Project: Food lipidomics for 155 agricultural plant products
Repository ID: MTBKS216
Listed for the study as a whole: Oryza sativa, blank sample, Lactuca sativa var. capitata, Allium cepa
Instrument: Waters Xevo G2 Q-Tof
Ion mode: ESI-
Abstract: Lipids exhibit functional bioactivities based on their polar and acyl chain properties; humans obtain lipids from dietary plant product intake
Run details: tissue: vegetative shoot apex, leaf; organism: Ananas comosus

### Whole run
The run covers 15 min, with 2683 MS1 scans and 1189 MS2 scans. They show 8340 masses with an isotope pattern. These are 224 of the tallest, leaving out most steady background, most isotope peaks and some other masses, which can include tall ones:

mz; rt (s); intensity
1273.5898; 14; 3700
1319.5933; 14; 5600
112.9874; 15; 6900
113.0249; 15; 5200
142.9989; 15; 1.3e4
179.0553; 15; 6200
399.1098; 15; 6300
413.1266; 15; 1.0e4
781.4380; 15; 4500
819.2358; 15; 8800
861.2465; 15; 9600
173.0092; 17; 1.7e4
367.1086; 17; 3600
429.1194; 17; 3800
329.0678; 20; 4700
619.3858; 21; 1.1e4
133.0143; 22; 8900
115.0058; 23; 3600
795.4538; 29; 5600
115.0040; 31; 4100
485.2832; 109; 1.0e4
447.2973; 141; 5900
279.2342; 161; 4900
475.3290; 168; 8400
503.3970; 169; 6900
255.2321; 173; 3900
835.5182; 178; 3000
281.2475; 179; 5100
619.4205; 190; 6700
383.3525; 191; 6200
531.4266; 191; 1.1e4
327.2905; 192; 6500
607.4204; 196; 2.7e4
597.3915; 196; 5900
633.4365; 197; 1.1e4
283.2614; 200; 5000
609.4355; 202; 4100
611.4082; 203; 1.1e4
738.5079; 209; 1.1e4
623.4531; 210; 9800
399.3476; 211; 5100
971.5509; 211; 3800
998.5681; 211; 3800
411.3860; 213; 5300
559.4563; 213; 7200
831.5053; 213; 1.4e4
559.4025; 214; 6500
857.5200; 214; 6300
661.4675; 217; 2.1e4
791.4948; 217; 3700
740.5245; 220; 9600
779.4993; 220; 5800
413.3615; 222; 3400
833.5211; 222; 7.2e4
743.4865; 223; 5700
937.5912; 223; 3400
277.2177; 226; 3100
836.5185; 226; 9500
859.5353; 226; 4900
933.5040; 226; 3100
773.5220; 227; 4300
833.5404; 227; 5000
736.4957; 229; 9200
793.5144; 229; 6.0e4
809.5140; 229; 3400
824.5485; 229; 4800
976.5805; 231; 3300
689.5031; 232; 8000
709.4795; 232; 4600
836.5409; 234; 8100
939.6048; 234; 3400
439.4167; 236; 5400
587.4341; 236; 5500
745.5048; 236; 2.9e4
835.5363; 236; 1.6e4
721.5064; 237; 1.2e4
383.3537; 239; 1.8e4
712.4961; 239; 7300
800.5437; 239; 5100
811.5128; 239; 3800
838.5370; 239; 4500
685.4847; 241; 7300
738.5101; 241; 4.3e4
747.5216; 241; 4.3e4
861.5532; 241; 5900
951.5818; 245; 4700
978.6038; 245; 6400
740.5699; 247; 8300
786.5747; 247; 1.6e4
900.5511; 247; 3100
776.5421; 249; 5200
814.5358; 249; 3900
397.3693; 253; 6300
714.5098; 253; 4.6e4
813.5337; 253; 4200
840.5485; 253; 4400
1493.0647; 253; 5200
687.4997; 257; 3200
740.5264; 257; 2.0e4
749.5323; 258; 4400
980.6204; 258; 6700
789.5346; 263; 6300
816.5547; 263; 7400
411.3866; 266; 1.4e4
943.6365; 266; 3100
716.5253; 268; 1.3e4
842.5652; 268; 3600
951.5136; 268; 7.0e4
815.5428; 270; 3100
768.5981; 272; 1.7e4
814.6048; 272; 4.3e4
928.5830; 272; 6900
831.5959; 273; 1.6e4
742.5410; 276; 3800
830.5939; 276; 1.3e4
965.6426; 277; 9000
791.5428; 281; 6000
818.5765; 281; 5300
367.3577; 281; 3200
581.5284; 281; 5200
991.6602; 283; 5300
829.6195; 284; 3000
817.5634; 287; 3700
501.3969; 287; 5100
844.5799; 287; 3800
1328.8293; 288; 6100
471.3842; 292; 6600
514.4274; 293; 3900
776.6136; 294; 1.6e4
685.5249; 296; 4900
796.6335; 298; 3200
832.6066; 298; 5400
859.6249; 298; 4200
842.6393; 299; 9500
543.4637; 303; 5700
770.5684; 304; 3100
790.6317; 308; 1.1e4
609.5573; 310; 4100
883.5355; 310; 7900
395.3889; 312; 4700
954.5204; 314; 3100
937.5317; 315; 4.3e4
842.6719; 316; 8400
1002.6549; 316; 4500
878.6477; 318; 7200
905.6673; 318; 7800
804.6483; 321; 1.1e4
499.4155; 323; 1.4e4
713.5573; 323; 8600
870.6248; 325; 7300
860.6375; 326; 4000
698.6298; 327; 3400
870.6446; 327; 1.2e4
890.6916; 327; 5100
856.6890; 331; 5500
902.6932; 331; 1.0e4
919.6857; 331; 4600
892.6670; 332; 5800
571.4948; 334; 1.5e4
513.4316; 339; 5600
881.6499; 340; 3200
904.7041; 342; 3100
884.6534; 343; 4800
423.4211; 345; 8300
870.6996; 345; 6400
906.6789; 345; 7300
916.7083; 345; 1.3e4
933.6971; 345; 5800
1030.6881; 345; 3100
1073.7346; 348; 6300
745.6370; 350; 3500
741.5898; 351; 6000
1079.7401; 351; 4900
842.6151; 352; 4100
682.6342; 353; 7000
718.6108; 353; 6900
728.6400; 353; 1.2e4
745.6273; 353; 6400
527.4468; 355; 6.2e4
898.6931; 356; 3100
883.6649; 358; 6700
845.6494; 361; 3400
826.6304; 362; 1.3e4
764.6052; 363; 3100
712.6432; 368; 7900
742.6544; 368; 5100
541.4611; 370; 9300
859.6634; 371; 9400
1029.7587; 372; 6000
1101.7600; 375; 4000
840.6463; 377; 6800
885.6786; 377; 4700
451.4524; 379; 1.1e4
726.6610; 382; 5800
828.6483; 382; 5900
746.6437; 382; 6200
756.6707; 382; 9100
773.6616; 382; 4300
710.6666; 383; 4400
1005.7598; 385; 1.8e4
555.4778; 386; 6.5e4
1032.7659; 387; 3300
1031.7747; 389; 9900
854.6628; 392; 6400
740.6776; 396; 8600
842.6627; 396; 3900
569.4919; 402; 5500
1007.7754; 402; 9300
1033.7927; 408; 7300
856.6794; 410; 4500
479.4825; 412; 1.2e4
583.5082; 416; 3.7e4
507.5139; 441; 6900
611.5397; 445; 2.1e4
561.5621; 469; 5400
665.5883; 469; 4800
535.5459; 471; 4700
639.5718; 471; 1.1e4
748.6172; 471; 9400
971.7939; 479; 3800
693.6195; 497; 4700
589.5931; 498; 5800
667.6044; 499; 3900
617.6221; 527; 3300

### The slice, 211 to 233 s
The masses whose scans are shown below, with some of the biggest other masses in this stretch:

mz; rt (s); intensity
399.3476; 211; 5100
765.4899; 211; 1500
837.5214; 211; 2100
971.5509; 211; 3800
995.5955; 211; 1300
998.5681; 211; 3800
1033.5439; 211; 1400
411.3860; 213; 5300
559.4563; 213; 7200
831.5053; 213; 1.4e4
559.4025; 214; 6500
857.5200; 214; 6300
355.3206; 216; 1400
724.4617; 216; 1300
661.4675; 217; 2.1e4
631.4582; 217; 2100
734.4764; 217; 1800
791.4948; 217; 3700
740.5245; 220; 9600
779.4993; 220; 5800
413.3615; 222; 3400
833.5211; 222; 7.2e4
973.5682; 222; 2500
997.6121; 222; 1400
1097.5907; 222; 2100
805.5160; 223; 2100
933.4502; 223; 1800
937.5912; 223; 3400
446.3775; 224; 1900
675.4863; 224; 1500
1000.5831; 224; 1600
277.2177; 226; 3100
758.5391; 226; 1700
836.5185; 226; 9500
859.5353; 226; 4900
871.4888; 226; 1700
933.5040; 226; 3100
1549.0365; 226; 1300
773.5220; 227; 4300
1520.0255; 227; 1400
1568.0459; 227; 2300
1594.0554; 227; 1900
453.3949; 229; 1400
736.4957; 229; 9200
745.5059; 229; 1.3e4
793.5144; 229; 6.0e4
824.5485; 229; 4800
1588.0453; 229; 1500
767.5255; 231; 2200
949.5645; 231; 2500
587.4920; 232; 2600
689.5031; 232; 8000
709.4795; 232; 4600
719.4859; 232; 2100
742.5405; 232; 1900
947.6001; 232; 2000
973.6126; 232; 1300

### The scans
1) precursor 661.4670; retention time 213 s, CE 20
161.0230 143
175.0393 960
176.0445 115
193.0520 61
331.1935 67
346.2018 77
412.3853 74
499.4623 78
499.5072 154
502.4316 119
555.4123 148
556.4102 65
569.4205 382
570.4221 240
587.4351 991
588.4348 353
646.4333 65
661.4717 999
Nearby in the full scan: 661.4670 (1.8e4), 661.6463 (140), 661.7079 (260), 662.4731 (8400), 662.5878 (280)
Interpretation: [M-H]- of C39H66O8; a weak lead is COc1cc(C=CC(=O)OCCCCCCCCCCCCCCCCCCCCCCCCCC(=O)OCC(O)CO)ccc1O or something close to it. Estimated probability 0.63. Likely class: Cinnamic acids and derivatives.
Fragment ions:
661.4717 C39H65O8- precursor
587.4351 C36H59O6- (C3H6O2 lost)
569.4205 C36H57O5- (C3H8O3 lost)
331.1935 C20H27O4-
193.0520 C10H9O4-
175.0393 C10H7O3-

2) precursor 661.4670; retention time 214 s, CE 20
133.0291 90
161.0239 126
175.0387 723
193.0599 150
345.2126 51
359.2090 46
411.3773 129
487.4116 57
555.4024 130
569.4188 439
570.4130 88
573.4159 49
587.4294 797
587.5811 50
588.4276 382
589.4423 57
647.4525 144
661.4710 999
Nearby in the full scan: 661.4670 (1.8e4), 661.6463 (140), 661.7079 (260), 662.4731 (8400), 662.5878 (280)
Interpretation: Best ion formula, uncertain: C39H65O8-. Estimated probability 0.56.
Fragment ions:
661.4710 C39H65O8- precursor
647.4525 C38H63O8- (CH2 lost)
587.4294 C36H59O6- (C3H6O2 lost)
573.4159 C35H57O6- (C4H8O2 lost)
569.4188 C36H57O5- (C3H8O3 lost)
555.4024 C35H55O5-
359.2090 C18H31O7-
175.0387 C10H7O3-
161.0239 C9H5O3-
133.0291 C8H5O2-

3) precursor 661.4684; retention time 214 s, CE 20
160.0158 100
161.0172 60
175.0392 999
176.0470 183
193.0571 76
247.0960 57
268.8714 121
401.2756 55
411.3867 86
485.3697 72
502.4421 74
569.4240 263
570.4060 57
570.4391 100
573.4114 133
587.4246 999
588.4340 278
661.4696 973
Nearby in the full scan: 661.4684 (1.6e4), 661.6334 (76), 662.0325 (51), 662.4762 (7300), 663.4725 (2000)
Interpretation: [M-H]- of C39H66O8; a weak lead is COc1cc(C=CC(=O)OCCCCCCCCCCCCCCCCCCCCCCCCCC(=O)OCC(O)CO)ccc1O or something close to it. Estimated probability 0.63.
Fragment ions:
661.4696 C39H65O8- precursor
573.4114 C35H57O6- (C4H8O2 lost)
569.4240 C36H57O5- (C3H8O3 lost)
411.3867 C26H51O3-
247.0960 C14H15O4-
175.0392 C10H7O3-

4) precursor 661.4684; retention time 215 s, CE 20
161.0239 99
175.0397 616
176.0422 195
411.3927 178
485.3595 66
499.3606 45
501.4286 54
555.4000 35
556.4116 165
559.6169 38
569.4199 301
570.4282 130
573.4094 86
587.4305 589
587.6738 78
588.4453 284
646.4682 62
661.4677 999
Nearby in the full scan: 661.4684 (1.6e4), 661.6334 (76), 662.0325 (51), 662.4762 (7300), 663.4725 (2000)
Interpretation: The ion is C39H65O8-. Estimated probability 1.00.
Fragment ions:
661.4677 C39H65O8- precursor
587.4305 C36H59O6- (C3H6O2 lost)
569.4199 C36H57O5- (C3H8O3 lost)
501.4286 C33H57O3-
499.3606 C28H51O7-
175.0397 C10H7O3-
161.0239 C9H5O3-

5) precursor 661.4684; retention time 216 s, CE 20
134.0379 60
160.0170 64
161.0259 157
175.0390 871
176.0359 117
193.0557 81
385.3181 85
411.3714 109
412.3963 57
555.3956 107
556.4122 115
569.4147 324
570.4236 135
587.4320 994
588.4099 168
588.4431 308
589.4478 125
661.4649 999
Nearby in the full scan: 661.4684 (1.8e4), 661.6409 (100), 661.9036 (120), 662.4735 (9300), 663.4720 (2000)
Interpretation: The ion is C39H65O8-. Estimated probability 1.00. Likely class: Cinnamic acids and derivatives.
Fragment ions:
661.4649 C39H65O8- precursor
587.4320 C36H59O6- (C3H6O2 lost)
555.3956 C31H55O8-
175.0390 C10H7O3-
161.0259 C9H5O3-

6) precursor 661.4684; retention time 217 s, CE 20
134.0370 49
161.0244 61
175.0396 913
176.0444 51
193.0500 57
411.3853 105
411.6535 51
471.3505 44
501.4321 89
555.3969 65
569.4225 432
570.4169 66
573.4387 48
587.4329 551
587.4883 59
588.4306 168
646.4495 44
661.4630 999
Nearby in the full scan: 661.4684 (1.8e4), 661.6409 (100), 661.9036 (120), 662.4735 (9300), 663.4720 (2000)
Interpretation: The ion is C39H65O8-. Estimated probability 1.00. Likely class: Cinnamic acids and derivatives.
Fragment ions:
661.4630 C39H65O8- precursor
587.4329 C36H59O6- (C3H6O2 lost)
573.4387 C32H61O8- (C7H4 lost)
569.4225 C36H57O5- (C3H8O3 lost)
501.4321 C33H57O3-
471.3505 C30H47O4-
411.3853 C26H51O3-
193.0500 C10H9O4-
175.0396 C10H7O3-
161.0244 C9H5O3-

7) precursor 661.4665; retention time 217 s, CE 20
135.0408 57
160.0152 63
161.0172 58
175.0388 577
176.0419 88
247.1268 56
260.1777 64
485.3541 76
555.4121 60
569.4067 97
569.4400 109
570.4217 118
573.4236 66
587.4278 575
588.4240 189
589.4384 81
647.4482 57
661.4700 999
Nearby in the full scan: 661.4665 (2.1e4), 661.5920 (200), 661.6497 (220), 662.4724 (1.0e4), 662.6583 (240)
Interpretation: The ion is C39H65O8-. Estimated probability 0.98. Likely class: Cinnamic acids and derivatives. This scan alone may not settle the call.
Fragment ions:
661.4700 C39H65O8- precursor
647.4482 C38H63O8- (CH2 lost)
587.4278 C36H59O6- (C3H6O2 lost)
569.4400 C33H61O7- (C6H4O lost)
569.4067 C32H57O8- (C7H8 lost)
175.0388 C10H7O3-

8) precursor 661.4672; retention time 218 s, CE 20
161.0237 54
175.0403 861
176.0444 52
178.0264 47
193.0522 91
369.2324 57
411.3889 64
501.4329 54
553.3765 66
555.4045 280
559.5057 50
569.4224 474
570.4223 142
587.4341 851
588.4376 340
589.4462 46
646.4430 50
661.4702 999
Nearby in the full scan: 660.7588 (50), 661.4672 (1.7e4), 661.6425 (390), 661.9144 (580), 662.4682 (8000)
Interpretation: The ion is C39H65O8-. Estimated probability 1.00. Likely class: Cinnamic acids and derivatives.
Fragment ions:
661.4702 C39H65O8- precursor
589.4462 C36H61O6- (C3H4O2 lost)
587.4341 C36H59O6- (C3H6O2 lost)
569.4224 C36H57O5- (C3H8O3 lost)
555.4045 C35H55O5-
553.3765 C31H53O8-
501.4329 C33H57O3-
193.0522 C10H9O4-
175.0403 C10H7O3-
161.0237 C9H5O3-

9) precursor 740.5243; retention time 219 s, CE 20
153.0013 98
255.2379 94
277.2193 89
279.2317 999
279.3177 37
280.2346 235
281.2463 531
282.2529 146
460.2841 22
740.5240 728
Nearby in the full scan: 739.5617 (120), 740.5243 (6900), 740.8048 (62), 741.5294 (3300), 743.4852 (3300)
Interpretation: Ion C41H75NO8P-, likely [M-H]- of C41H76NO8P; structure open. Estimated probability 0.97. Likely class: Glycerophospholipids.
Fragment ions:
740.5240 C41H75NO8P- precursor
281.2463 C18H33O2-
279.2317 C18H31O2-
277.2193 C18H29O2-

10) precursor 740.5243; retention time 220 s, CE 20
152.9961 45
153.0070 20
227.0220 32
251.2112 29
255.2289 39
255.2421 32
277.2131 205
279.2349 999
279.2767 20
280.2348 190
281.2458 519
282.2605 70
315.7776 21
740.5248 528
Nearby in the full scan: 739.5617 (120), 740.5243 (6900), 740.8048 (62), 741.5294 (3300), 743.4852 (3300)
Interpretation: Ion C41H75NO8P-, likely [M-H]- of C41H76NO8P; structure open. Estimated probability 0.93. Likely class: Glycerophospholipids. This scan alone may not settle the call.
Fragment ions:
740.5248 C41H75NO8P- precursor
279.2349 C18H31O2-
152.9961 C3H6O5P-

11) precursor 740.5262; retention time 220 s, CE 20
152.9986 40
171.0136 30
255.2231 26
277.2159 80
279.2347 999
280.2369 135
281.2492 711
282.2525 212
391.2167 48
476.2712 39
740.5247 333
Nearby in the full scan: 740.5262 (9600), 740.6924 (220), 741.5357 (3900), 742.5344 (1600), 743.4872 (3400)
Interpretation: Ion C41H75NO8P-, likely [M-H]- of C41H76NO8P; structure open. Estimated probability 0.95. Likely class: Glycerophospholipids.
Fragment ions:
740.5247 C41H75NO8P- precursor
281.2492 C18H33O2-
279.2347 C18H31O2-
277.2159 C18H29O2-

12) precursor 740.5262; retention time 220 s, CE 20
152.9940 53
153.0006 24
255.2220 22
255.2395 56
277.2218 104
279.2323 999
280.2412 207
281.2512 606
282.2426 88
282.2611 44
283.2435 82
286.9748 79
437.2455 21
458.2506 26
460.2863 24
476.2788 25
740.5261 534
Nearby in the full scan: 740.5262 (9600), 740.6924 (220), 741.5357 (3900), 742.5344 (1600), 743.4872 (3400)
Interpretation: Ion C41H75NO8P-, likely [M-H]- of C41H76NO8P; structure open. Estimated probability 0.95.
Fragment ions:
740.5261 C41H75NO8P- precursor
283.2435 C21H31-
282.2426 C17H32NO2-
281.2512 C18H33O2-
279.2323 C18H31O2-

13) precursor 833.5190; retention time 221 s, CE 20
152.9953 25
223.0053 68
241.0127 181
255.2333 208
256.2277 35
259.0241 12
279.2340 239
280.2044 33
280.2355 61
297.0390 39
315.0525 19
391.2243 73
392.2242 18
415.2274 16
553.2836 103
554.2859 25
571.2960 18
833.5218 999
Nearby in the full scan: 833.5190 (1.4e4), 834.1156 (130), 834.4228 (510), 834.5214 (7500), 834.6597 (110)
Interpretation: Level 3: PI 16:0_18:2 | C43H79O13P | [M-H]-.
Fragment ions:
833.5218 C43H78O13P- precursor
391.2243 C19H36O6P-
315.0525 C16H11O7-
279.2340 C18H31O2-
255.2333 C16H31O2-
152.9953 C3H6O5P-

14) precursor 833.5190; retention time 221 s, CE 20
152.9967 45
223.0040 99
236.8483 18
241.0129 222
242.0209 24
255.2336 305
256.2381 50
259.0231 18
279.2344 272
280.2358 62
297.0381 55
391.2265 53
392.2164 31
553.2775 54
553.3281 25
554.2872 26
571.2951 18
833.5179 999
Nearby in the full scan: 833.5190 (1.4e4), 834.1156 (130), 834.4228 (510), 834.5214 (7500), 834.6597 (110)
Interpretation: Level 3: PI 16:0_18:2 | C43H79O13P | [M-H]-.
Fragment ions:
833.5179 C43H78O13P- precursor
553.2775 C25H46O11P-
279.2344 C18H31O2-
255.2336 C16H31O2-
152.9967 C3H6O5P-

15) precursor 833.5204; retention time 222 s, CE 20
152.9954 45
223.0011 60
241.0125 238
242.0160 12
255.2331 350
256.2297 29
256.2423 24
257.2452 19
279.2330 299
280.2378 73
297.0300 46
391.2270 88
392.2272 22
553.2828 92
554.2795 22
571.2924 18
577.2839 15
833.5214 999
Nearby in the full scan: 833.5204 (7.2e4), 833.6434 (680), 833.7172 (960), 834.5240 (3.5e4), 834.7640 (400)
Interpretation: Level 3: PI 16:0_18:2 | C43H79O13P | [M-H]-.
Fragment ions:
833.5214 C43H78O13P- precursor
571.2924 C25H48O12P-
297.0300 C16H10O4P-
279.2330 C18H31O2-
255.2331 C16H31O2-
223.0011 C6H8O7P-
152.9954 C3H6O5P-

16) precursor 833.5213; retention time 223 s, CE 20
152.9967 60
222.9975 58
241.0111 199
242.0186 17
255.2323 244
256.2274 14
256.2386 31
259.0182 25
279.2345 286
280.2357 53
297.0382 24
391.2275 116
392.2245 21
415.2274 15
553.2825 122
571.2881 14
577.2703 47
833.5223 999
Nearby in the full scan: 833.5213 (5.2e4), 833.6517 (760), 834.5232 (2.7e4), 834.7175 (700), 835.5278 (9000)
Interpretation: [M-H]- of PI 16:0_18:2, C43H79O13P (rule-based lipid annotation).
Fragment ions:
833.5223 C43H78O13P- precursor
571.2881 C25H48O12P-
279.2345 C18H31O2-
255.2323 C16H31O2-
241.0111 C6H10O8P-
152.9967 C3H6O5P-

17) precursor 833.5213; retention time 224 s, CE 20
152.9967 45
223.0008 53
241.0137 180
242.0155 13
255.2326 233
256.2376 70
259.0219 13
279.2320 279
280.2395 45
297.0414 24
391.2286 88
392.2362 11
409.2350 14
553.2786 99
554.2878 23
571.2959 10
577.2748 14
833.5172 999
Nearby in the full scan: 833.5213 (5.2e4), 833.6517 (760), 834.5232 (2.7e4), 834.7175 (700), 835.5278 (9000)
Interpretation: [M-H]- of PI 16:0_18:2, C43H79O13P (rule-based lipid annotation).
Fragment ions:
833.5172 C43H78O13P- precursor
577.2748 C27H46O11P-
553.2786 C25H46O11P-
409.2350 C19H38O7P-
297.0414 C16H9O6-
279.2320 C18H31O2-
259.0219 C6H12O9P-
255.2326 C16H31O2-
223.0008 C6H8O7P-
152.9967 C3H6O5P-

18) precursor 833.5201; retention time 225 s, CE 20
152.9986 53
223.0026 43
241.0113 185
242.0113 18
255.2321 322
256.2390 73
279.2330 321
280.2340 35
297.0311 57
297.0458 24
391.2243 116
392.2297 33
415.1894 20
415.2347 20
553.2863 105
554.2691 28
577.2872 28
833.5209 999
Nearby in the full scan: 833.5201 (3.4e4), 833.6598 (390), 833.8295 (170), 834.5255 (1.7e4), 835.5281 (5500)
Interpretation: The fragments point to phosphatidylinositol: PI 16:0_18:2, C43H79O13P, [M-H]-.
Fragment ions:
833.5209 C43H78O13P- precursor
415.2347 C21H35O8-
391.2243 C19H36O6P-
297.0311 C16H10O4P-
279.2330 C18H31O2-
255.2321 C16H31O2-
241.0113 C6H10O8P-

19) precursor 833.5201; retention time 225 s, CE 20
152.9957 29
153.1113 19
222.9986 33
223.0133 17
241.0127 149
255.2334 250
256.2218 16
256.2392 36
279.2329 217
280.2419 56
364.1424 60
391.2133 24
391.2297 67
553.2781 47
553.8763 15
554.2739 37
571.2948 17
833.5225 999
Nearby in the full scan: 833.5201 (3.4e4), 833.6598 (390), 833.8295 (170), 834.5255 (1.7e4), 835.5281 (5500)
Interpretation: Level 3: PI 16:0_18:2 | C43H79O13P | [M-H]-. Chain lengths come from the fragments; sn-positions and double-bond positions are open.
Fragment ions:
833.5225 C43H78O13P- precursor
571.2948 C25H48O12P-
553.2781 C25H46O11P-
279.2329 C18H31O2-
255.2334 C16H31O2-
152.9957 C3H6O5P-

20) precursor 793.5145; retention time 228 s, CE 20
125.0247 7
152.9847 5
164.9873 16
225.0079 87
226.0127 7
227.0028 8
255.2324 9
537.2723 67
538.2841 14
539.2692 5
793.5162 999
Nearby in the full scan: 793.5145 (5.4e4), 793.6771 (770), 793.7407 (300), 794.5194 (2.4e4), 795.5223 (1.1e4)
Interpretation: Fragments are those of a sulfoquinovosyldiacylglycerol. Mass fits SQDG 32:0, C41H78O12S, as [M-H]-. Only the total of carbons and double bonds is known.
Fragment ions:
793.5162 C41H77O12S- precursor
537.2723 C25H45O10S-
255.2324 C16H31O2-
225.0079 C6H9O7S-
164.9873 C4H5O5S-
125.0247 C6H5O3-

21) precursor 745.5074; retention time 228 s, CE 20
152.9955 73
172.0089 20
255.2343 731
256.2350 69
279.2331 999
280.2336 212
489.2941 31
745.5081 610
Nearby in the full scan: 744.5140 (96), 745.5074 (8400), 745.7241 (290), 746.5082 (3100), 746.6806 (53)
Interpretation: Fragments are those of a phosphatidylglycerol (or its isomer BMP). Mass fits PG 16:0_18:2, C40H75O10P, as [M-H]-. Double-bond positions are not determined.
Fragment ions:
745.5081 C40H74O10P- precursor
279.2331 C18H31O2-
255.2343 C16H31O2-
152.9955 C3H6O5P-

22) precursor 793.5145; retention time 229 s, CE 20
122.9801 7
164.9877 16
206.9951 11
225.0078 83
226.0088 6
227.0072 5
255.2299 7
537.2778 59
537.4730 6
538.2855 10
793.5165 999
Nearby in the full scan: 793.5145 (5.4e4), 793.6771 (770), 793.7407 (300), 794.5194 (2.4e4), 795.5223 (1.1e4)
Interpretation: Fragments are those of a sulfoquinovosyldiacylglycerol. Mass fits SQDG 32:0, C41H78O12S, as [M-H]-. Sum composition; the individual chains are not resolved.
Fragment ions:
793.5165 C41H77O12S- precursor
537.4730 C34H65O2S-
537.2778 C25H45O10S-
225.0078 C6H9O7S-
164.9877 C4H5O5S-

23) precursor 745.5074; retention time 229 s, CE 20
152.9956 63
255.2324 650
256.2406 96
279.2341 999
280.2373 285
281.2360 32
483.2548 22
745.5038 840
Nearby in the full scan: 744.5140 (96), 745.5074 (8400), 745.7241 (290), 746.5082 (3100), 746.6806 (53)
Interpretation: Fragments are those of a phosphatidylglycerol (or its isomer BMP). Mass fits PG 16:0_18:2, C40H75O10P, as [M-H]-.
Fragment ions:
745.5038 C40H74O10P- precursor
279.2341 C18H31O2-
255.2324 C16H31O2-
152.9956 C3H6O5P-

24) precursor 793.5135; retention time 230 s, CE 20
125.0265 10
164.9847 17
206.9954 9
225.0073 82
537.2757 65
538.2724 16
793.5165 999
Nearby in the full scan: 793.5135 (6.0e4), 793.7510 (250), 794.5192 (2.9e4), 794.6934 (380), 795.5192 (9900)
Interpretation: sulfoquinovosyldiacylglycerol; SQDG 32:0; C41H78O12S; [M-H]-.
Fragment ions:
793.5165 C41H77O12S- precursor
537.2757 C25H45O10S-
225.0073 C6H9O7S-
125.0265 C3H9O3S-

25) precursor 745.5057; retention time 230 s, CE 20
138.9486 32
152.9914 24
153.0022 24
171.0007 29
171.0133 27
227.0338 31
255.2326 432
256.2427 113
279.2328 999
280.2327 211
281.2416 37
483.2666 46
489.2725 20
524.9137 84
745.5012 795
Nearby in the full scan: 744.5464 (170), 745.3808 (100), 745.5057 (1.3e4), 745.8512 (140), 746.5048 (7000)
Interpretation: Ion C40H74O10P-, likely [M-H]- of C40H75O10P; structure open. Estimated probability 0.98. Likely class: Glycerophospholipids.
Fragment ions:
745.5012 C40H74O10P- precursor
279.2328 C18H31O2-
255.2326 C16H31O2-

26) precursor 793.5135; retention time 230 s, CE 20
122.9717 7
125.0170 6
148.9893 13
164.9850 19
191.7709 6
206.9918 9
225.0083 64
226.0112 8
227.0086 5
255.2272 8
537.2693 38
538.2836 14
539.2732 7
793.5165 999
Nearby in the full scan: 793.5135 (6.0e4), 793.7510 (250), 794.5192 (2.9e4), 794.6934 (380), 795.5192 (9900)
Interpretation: sulfoquinovosyldiacylglycerol; SQDG 32:0; C41H78O12S; [M-H]-.
Fragment ions:
793.5165 C41H77O12S- precursor
225.0083 C6H9O7S-
164.9850 C4H5O5S-

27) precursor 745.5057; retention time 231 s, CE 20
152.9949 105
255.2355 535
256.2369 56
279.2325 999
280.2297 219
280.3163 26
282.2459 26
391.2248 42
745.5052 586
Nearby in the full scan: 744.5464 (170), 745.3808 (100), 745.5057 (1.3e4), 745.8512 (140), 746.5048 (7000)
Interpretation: Lipid: PG 16:0_18:2 (C40H75O10P, [M-H]-).
Fragment ions:
745.5052 C40H74O10P- precursor
279.2325 C18H31O2-
255.2355 C16H31O2-
152.9949 C3H6O5P-

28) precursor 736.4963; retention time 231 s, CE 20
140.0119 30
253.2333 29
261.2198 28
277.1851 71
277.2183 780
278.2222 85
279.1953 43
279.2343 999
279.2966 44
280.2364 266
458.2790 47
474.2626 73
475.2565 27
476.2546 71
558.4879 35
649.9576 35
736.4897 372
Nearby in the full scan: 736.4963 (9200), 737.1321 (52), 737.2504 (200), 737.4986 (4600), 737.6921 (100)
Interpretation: Lipid: PE 18:2_18:3 (C41H72NO8P, [M-H]-).
Fragment ions:
736.4897 C41H71NO8P- precursor
474.2626 C23H41NO7P-
279.2343 C18H31O2-
279.1953 C17H27O3-
277.2183 C18H29O2-

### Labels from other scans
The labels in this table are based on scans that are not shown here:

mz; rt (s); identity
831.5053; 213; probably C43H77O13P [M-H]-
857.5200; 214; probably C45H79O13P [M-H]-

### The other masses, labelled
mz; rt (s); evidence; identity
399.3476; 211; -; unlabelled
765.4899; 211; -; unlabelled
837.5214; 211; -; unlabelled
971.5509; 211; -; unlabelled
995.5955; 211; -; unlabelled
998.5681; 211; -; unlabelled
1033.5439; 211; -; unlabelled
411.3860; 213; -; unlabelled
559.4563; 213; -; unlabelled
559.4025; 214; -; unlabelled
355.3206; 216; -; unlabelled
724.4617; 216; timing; probably [M+NO3]- of the molecule that gives 661.4675 (C39H66O8)
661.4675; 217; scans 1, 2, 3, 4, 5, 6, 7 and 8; tentatively COc1cc(C=CC(=O)OCCCCCCCCCCCCCCCCCCCCCCCCCC(=O)OCC(O)CO)ccc1O or an isomer, C39H66O8 [M-H]-
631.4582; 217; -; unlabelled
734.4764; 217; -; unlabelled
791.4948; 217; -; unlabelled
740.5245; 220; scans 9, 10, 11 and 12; probably C41H76NO8P [M-H]-
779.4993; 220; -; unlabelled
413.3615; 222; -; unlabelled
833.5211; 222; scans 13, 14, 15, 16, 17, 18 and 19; PI 16:0_18:2, C43H79O13P [M-H]-
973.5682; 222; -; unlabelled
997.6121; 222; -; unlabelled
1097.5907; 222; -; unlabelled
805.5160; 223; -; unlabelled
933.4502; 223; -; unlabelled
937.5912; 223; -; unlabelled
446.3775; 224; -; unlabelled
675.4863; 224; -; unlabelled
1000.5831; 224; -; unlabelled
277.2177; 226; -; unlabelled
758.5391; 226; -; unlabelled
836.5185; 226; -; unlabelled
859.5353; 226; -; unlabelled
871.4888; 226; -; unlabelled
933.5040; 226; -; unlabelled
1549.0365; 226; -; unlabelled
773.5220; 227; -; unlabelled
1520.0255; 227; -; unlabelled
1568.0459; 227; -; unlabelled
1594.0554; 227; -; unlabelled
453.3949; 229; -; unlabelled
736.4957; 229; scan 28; PE 18:2_18:3, C41H72NO8P [M-H]-
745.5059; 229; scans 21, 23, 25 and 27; PG 16:0_18:2 or its isomer BMP, C40H75O10P [M-H]-
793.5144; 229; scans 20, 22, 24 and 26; SQDG 32:0, C41H78O12S [M-H]-
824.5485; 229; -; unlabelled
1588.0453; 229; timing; probably [2M-H]- of the molecule that gives 793.5144 (SQDG 32:0)
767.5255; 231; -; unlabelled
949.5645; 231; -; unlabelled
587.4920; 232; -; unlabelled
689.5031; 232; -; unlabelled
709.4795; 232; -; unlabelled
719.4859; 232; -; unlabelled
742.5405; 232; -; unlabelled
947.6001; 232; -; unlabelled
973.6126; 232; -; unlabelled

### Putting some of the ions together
- At 217 s, 2 masses probably come from one molecule, tentatively COc1cc(C=CC(=O)OCCCCCCCCCCCCCCCCCCCCCCCCCC(=O)OCC(O)CO)ccc1O or an isomer (C39H66O8): 661.4675 [M-H]- and 724.4617 [M+NO3]-.
- At 229 s, 2 masses probably come from one molecule, SQDG 32:0 (C41H78O12S): 793.5144 [M-H]- and 1588.0453 [2M-H]-.